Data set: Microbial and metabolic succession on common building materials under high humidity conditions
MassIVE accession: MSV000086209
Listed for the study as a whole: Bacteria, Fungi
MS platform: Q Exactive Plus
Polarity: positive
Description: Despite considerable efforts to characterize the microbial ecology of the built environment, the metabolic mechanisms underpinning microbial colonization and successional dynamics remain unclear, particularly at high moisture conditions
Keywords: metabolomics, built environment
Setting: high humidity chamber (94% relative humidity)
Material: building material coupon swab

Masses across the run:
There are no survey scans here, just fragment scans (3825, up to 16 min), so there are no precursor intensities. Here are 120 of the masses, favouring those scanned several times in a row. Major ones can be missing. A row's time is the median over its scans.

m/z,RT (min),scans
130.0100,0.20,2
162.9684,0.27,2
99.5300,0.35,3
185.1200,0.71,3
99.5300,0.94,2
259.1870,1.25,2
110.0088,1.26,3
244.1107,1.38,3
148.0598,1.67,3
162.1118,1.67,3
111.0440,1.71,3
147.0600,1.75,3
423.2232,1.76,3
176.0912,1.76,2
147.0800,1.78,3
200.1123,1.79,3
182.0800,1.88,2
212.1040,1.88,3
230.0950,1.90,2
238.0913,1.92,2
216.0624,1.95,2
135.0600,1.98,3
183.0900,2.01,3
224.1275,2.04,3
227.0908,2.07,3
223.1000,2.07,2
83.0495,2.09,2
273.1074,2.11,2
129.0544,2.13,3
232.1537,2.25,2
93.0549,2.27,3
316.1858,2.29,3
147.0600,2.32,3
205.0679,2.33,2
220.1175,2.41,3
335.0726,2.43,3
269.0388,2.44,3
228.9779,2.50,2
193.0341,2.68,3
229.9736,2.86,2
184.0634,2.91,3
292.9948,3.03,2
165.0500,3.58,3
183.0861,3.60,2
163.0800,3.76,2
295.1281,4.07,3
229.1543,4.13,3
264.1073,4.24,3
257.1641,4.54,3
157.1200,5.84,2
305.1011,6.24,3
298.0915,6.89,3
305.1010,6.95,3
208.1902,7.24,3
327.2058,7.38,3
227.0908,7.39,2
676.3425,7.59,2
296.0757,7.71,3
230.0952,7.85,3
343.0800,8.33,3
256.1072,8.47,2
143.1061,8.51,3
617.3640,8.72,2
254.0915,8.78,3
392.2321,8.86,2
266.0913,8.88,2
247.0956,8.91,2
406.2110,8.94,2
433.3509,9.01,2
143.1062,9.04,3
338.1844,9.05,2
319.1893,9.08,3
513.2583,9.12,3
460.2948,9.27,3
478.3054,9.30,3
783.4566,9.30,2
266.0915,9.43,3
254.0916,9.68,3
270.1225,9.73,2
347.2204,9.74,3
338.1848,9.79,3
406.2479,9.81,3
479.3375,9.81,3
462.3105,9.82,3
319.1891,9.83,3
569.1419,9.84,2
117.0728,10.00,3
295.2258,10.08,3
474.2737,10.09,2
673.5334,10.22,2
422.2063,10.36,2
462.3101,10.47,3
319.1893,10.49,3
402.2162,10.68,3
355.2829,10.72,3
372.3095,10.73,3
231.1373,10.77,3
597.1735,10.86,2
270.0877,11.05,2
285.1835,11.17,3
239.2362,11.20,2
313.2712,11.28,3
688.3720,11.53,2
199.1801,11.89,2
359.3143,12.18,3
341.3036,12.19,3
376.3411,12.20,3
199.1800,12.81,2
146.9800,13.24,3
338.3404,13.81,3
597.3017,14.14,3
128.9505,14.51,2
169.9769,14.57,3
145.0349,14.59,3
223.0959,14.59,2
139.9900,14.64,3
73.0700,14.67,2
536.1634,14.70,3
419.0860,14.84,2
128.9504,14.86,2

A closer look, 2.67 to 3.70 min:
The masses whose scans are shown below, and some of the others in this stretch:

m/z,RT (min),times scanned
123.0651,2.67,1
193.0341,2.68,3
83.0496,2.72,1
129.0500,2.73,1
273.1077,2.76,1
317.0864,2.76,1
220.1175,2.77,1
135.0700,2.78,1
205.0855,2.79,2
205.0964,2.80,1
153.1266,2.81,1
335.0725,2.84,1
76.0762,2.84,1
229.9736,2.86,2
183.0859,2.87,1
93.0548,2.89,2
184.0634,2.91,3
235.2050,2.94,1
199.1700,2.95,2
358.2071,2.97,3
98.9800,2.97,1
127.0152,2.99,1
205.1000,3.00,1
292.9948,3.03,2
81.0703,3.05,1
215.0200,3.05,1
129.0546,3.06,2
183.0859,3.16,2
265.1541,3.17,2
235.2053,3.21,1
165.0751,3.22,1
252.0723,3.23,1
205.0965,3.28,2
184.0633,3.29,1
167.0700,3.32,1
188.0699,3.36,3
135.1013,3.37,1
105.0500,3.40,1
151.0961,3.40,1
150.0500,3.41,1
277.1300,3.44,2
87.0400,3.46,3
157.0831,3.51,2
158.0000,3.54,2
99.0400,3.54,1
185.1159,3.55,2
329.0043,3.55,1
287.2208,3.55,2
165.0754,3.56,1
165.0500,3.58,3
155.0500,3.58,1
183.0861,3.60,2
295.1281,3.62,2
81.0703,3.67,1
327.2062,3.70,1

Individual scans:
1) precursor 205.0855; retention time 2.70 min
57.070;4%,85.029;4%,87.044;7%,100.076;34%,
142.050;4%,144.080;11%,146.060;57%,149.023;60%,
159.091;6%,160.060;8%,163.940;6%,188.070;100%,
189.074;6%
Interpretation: Best ion formula, uncertain: C12H13O3+. A better scan would help confirm this. Much of the strong signal is not assigned to this ion.

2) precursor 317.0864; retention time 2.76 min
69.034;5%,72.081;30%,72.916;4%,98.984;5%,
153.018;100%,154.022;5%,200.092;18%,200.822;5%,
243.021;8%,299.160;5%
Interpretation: Best ion formula, uncertain: C13H17O9+. Confidence 0.75.
Annotated peaks:
- m/z 69.034 C4H5O+
- m/z 153.018 C7H5O4+

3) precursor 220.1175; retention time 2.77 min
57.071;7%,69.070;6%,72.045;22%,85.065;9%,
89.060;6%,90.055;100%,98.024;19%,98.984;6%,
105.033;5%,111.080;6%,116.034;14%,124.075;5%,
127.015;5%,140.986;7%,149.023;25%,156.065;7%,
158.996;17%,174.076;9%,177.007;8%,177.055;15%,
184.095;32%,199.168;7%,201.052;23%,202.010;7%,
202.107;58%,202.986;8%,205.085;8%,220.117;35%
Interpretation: Tentatively pantothenic acid, CC(C)(CO)C(O)C(=O)NCCC(=O)O (C9H17NO5, [M+H]+). Confidence 0.58.
Candidates for C9H17NO5 [M+H]+, with the chance of each:
- pantothenic acid, CC(C)(CO)C(O)C(=O)NCCC(=O)O, p=0.58
- not listed, p=0.42
Annotated peaks:
- m/z 57.071 C4H9+
- m/z 69.070 C5H9+
- m/z 72.045 C3H6NO+
- m/z 85.065 C5H9O+
- m/z 89.060 C4H9O2+
- m/z 90.055 C3H8NO2+
- m/z 98.024 C4H4NO2+
- m/z 105.033 C7H5O+
- m/z 111.080 C7H11O+
- m/z 116.034 C4H6NO3+
- m/z 124.075 C7H10NO+
- m/z 156.065 C7H10NO3+
- m/z 174.076 C7H12NO4+ (C2H6O lost)
- m/z 202.107 C9H16NO4+ (H2O lost)
- m/z 220.117 precursor

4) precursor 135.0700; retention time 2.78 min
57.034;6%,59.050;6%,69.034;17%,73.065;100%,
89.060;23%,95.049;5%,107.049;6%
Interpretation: By mass alone: 95.049 C6H7O+, 73.065 C4H9O+, 69.034 C4H5O+, 59.050 C3H7O+. Formula: undetermined. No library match.

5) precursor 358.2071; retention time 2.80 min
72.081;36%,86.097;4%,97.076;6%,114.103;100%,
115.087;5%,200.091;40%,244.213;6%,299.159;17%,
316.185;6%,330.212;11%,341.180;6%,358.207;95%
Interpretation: C15H27N5O5, seen as [M+H]+. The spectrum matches 3-[[(2S)-1-(4-carbamimidamidobutylamino)-4-methyl-1-oxopentan-2-yl]carbamoyl]oxirane-2-carboxylic acid, CC(C)CC(NC(=O)C1OC1C(=O)O)C(=O)NCCCCN=C(N)N (MSI level 2). No standard was run, so an isomer is possible.
Annotated peaks:
- m/z 72.081 C4H10N+
- m/z 86.097 C5H12N+
- m/z 97.076 C5H9N2+
- m/z 114.103 C5H12N3+
- m/z 115.087 C5H11N2O+
- m/z 200.091 C9H14NO4+
- m/z 244.213 C11H26N5O+
- m/z 330.212 C14H28N5O4+ (CO lost)
- m/z 358.207 precursor

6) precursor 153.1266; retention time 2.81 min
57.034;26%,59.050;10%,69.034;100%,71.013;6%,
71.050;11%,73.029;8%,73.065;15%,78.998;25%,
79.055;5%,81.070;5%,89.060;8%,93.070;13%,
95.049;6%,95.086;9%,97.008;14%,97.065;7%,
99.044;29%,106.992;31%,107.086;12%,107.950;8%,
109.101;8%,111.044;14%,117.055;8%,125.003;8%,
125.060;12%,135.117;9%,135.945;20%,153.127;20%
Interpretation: Ion formula C10H17O+; adduct and structure open. Confidence 1.00.
Annotated peaks:
- m/z 57.034 C3H5O+ (C7H12 lost)
- m/z 59.050 C3H7O+ (C7H10 lost)
- m/z 69.034 C4H5O+ (C6H12 lost)
- m/z 71.050 C4H7O+ (C6H10 lost)
- m/z 73.065 C4H9O+ (C6H8 lost)
- m/z 79.055 C6H7+ (C4H10O lost)
- m/z 81.070 C6H9+ (C4H8O lost)
- m/z 93.070 C7H9+ (C3H8O lost)
- m/z 95.049 C6H7O+ (C4H10 lost)
- m/z 95.086 C7H11+ (C3H6O lost)
- m/z 97.065 C6H9O+ (C4H8 lost)
- m/z 107.086 C8H11+ (C2H6O lost)
- m/z 109.101 C8H13+ (C2H4O lost)
- m/z 135.117 C10H15+ (H2O lost)
- m/z 153.127 precursor

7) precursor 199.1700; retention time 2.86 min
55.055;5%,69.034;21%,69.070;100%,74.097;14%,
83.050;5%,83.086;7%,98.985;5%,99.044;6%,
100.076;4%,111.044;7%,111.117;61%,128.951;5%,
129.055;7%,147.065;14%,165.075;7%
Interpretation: Ion formula C12H23O2+; adduct and structure open. Confidence 0.91.
Annotated peaks:
- m/z 55.055 C4H7+
- m/z 69.034 C4H5O+
- m/z 69.070 C5H9+
- m/z 83.050 C5H7O+
- m/z 83.086 C6H11+
- m/z 99.044 C5H7O2+
- m/z 111.117 C8H15+ (C4H8O2 lost)

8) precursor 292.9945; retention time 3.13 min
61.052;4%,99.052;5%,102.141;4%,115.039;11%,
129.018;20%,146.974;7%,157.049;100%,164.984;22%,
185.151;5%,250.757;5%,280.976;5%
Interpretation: By mass alone: 115.039 C5H7O3+. Candidate ion formulas, none certain: C7H12NaO7P2+, score 0.23. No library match.

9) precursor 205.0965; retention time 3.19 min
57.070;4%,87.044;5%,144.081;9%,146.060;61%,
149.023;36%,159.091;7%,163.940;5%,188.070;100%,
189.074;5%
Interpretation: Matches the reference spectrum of Tryptophan. Formula C11H12N2O2, ion [M+H]+, structure NC(Cc1c[nH]c2ccccc12)C(=O)O. The spectrum does not separate it from O=C(O)CNCc1c[nH]c2ccccc12.
Annotated peaks:
- m/z 144.081 C10H10N+ (CH3NO2 lost)
- m/z 146.060 C9H8NO+ (C2H5NO lost)
- m/z 159.091 C10H11N2+ (CH2O2 lost)
- m/z 188.070 C11H10NO2+ (NH3 lost)

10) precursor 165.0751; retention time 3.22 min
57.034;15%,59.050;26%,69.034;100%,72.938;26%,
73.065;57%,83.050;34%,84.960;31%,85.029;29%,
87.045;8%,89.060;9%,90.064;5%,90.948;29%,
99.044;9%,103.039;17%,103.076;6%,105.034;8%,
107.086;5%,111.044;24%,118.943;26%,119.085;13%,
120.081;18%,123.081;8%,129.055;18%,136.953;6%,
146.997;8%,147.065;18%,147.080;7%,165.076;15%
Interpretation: The ion is best explained as C6H13O5+.
Annotated peaks:
- m/z 57.034 C3H5O+
- m/z 59.050 C3H7O+
- m/z 69.034 C4H5O+
- m/z 73.065 C4H9O+ (C2H4O4 lost)
- m/z 83.050 C5H7O+
- m/z 85.029 C4H5O2+
- m/z 87.045 C4H7O2+ (C2H6O3 lost)
- m/z 89.060 C4H9O2+ (C2H4O3 lost)
- m/z 99.044 C5H7O2+
- m/z 103.039 C4H7O3+ (C2H6O2 lost)
- m/z 103.076 C5H11O2+ (CH2O3 lost)
- m/z 111.044 C6H7O2+ (3 H2O lost)
- m/z 129.055 C6H9O3+ (2 H2O lost)
- m/z 147.065 C6H11O4+ (H2O lost)
- m/z 165.076 precursor

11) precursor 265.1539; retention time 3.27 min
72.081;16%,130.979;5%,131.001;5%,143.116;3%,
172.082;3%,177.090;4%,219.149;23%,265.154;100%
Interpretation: Ion formula C14H21N2O3+; adduct and structure open. Confidence 0.99.
Annotated peaks:
- m/z 72.081 C4H10N+
- m/z 177.090 C11H13O2+ (C3H8N2O lost)
- m/z 219.149 C13H19N2O+ (CH2O2 lost)
- m/z 265.154 precursor

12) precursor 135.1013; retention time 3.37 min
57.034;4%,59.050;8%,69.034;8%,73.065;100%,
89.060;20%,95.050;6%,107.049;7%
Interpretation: Ion formula C6H15O3+; adduct and structure open. Confidence 1.00. Class: Organooxygen compounds. May be an in-source fragment.
Annotated peaks:
- m/z 57.034 C3H5O+
- m/z 59.050 C3H7O+ (C3H8O2 lost)
- m/z 69.034 C4H5O+
- m/z 73.065 C4H9O+ (C2H6O2 lost)
- m/z 89.060 C4H9O2+ (C2H6O lost)

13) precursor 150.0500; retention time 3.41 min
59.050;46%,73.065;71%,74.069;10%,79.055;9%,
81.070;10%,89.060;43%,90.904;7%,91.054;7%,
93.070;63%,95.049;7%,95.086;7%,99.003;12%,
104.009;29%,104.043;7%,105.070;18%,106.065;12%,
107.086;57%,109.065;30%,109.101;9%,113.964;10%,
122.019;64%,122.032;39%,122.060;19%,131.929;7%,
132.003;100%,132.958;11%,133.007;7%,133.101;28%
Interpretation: Losses from the precursor: C2H4 to 122.019, C2H6O to 104.009. By mass alone: 105.070 C8H9+, 91.054 C7H7+, 79.055 C6H7+. Formula: undetermined. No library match.

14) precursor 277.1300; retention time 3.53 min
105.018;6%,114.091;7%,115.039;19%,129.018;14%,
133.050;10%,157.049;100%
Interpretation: By mass alone: 115.039 C5H7O3+, 114.091 C6H12NO+, 105.018 C3H5O4+. Formula: undetermined. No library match.

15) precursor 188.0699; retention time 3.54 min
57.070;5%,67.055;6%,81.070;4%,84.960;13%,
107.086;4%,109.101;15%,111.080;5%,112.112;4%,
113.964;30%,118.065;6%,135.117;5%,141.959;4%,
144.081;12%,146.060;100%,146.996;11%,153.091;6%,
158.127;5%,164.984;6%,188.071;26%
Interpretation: This mass peaks at the same time as that of scan 9, and together they fit one molecule, C11H12N2O2, as [M+H]+ there and [M+H-NH3]+ here. The ion is then C11H10NO2+.
Annotated peaks:
- m/z 67.055 C5H7+
- m/z 118.065 C8H8N+ (C3H2O2 lost)
- m/z 144.081 C10H10N+ (CO2 lost)
- m/z 146.060 C9H8NO+ (C2H2O lost)
- m/z 188.071 precursor

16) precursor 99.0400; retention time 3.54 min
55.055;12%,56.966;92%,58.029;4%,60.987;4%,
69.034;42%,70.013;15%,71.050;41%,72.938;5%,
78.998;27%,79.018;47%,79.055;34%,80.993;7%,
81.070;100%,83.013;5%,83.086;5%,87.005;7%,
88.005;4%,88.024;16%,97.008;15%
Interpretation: Formula: undetermined. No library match.

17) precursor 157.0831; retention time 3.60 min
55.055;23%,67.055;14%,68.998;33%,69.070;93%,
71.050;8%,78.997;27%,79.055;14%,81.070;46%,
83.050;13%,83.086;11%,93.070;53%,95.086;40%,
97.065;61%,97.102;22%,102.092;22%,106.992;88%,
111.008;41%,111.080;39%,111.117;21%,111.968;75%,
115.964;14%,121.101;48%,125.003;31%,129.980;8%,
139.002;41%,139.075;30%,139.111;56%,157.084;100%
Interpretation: Best ion formula, uncertain: C6H14NaO3+. This ion alone may not settle the call. Much of the strong signal is not assigned to this ion.

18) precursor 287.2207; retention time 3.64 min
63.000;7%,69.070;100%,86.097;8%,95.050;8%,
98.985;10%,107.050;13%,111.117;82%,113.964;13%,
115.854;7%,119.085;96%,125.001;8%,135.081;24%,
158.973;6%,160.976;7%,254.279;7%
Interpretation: [M+H]+ of C16H30O4, probably 2,2,4-Trimethyl-1,3-pentadienol diisobutyrate, CC(C)C(=O)OCC(C)(C)C(OC(=O)C(C)C)C(C)C. Confidence 0.79.
Candidates for C16H30O4 [M+H]+, with the chance of each:
- 2,2,4-Trimethyl-1,3-pentadienol diisobutyrate, CC(C)C(=O)OCC(C)(C)C(OC(=O)C(C)C)C(C)C, p=0.79
- not listed, p=0.21
Annotated peaks:
- m/z 69.070 C5H9+
- m/z 95.050 C6H7O+
- m/z 107.050 C7H7O+
- m/z 111.117 C8H15+
- m/z 119.085 C9H11+
- m/z 135.081 C9H11O+

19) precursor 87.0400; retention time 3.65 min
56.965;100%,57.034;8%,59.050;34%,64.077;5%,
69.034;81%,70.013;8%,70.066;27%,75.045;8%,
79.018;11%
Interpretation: Formula: undetermined. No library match.

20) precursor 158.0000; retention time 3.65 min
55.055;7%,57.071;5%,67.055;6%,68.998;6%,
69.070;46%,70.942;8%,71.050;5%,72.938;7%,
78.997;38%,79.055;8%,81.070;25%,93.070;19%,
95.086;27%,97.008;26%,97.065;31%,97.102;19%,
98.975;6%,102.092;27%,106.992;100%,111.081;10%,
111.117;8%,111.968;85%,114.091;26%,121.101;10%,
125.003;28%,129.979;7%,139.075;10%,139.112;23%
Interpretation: Formula: undetermined. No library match.

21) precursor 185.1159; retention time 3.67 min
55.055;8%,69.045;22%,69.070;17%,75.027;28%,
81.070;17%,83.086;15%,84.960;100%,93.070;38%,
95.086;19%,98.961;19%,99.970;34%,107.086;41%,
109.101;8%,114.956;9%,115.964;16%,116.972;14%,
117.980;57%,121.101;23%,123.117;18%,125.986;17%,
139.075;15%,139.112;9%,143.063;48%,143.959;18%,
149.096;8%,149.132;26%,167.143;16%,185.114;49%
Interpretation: Ion formula C10H17O3+; adduct and structure open. A better scan would help confirm this. Much of the strong signal is not assigned to this ion.

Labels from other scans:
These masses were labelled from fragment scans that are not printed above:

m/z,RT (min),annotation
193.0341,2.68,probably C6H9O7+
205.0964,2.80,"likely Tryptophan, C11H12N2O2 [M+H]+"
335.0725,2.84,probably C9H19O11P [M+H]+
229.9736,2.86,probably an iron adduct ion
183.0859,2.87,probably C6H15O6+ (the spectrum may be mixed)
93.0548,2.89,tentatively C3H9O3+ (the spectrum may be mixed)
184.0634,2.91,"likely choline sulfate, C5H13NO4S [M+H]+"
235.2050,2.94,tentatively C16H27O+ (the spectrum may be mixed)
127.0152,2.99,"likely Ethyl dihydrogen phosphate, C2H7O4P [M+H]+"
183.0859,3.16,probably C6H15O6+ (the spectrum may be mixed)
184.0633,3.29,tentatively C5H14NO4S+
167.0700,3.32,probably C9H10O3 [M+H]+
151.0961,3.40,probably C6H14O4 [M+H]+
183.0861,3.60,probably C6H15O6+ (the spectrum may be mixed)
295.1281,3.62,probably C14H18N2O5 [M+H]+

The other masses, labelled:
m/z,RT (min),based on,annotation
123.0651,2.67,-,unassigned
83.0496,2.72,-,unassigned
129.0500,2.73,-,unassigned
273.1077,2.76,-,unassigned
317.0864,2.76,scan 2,tentatively C13H17O9+
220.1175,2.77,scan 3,"tentatively pantothenic acid, C9H17NO5 [M+H]+"
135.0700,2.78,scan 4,unassigned
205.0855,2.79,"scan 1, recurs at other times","tentatively C12H13O3+ (the spectrum may be mixed) (perhaps background, or a peak's tail)"
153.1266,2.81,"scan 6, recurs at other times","C10H17O+ (perhaps background, or a peak's tail)"
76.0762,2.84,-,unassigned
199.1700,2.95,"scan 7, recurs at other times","C12H23O2+ (perhaps background, or a peak's tail)"
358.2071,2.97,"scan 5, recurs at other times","putatively 3-[[(2S)-1-(4-carbamimidamidobutylamino)-4-methyl-1-oxopentan-2-yl]carbamoyl]oxirane-2-carboxylic acid or an isomer, C15H27N5O5 [M+H]+, usually a lab contaminant (perhaps background, or a peak's tail)"
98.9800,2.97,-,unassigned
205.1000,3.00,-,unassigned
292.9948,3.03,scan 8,unassigned
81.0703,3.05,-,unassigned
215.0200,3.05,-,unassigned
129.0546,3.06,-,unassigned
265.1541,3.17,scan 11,C14H21N2O3+
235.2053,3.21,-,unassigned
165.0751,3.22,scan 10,C6H13O5+
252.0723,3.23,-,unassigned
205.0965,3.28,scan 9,"putatively Tryptophan or an isomer, C11H12N2O2 [M+H]+"
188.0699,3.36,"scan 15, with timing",probably [M+H-NH3]+ of the molecule that gives 205.0965 (putatively Tryptophan or an isomer)
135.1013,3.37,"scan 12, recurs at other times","C6H15O3+ (perhaps background, or a peak's tail)"
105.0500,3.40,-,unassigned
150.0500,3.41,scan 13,unassigned
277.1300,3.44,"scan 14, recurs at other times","unassigned (perhaps background, or a peak's tail)"
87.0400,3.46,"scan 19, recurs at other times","unassigned (perhaps background, or a peak's tail)"
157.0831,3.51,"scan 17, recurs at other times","tentatively C6H14NaO3+ (the spectrum may be mixed) (perhaps background, or a peak's tail)"
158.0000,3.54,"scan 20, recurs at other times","unassigned (perhaps background, or a peak's tail)"
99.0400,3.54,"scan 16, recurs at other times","unassigned (perhaps background, or a peak's tail)"
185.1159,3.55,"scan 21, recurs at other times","probably C10H17O3+ (the spectrum may be mixed) (perhaps background, or a peak's tail)"
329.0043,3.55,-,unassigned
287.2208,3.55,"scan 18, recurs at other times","likely 2,2,4-Trimethyl-1,3-pentadienol diisobutyrate, C16H30O4 [M+H]+, usually a lab contaminant (perhaps background, or a peak's tail)"
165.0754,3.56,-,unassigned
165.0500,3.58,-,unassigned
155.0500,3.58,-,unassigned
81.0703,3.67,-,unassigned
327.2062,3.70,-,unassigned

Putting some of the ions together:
- At 3.28 min, 2 masses probably come from one molecule, putatively Tryptophan or an isomer (C11H12N2O2): 205.0965 [M+H]+ and 188.0699 [M+H-NH3]+.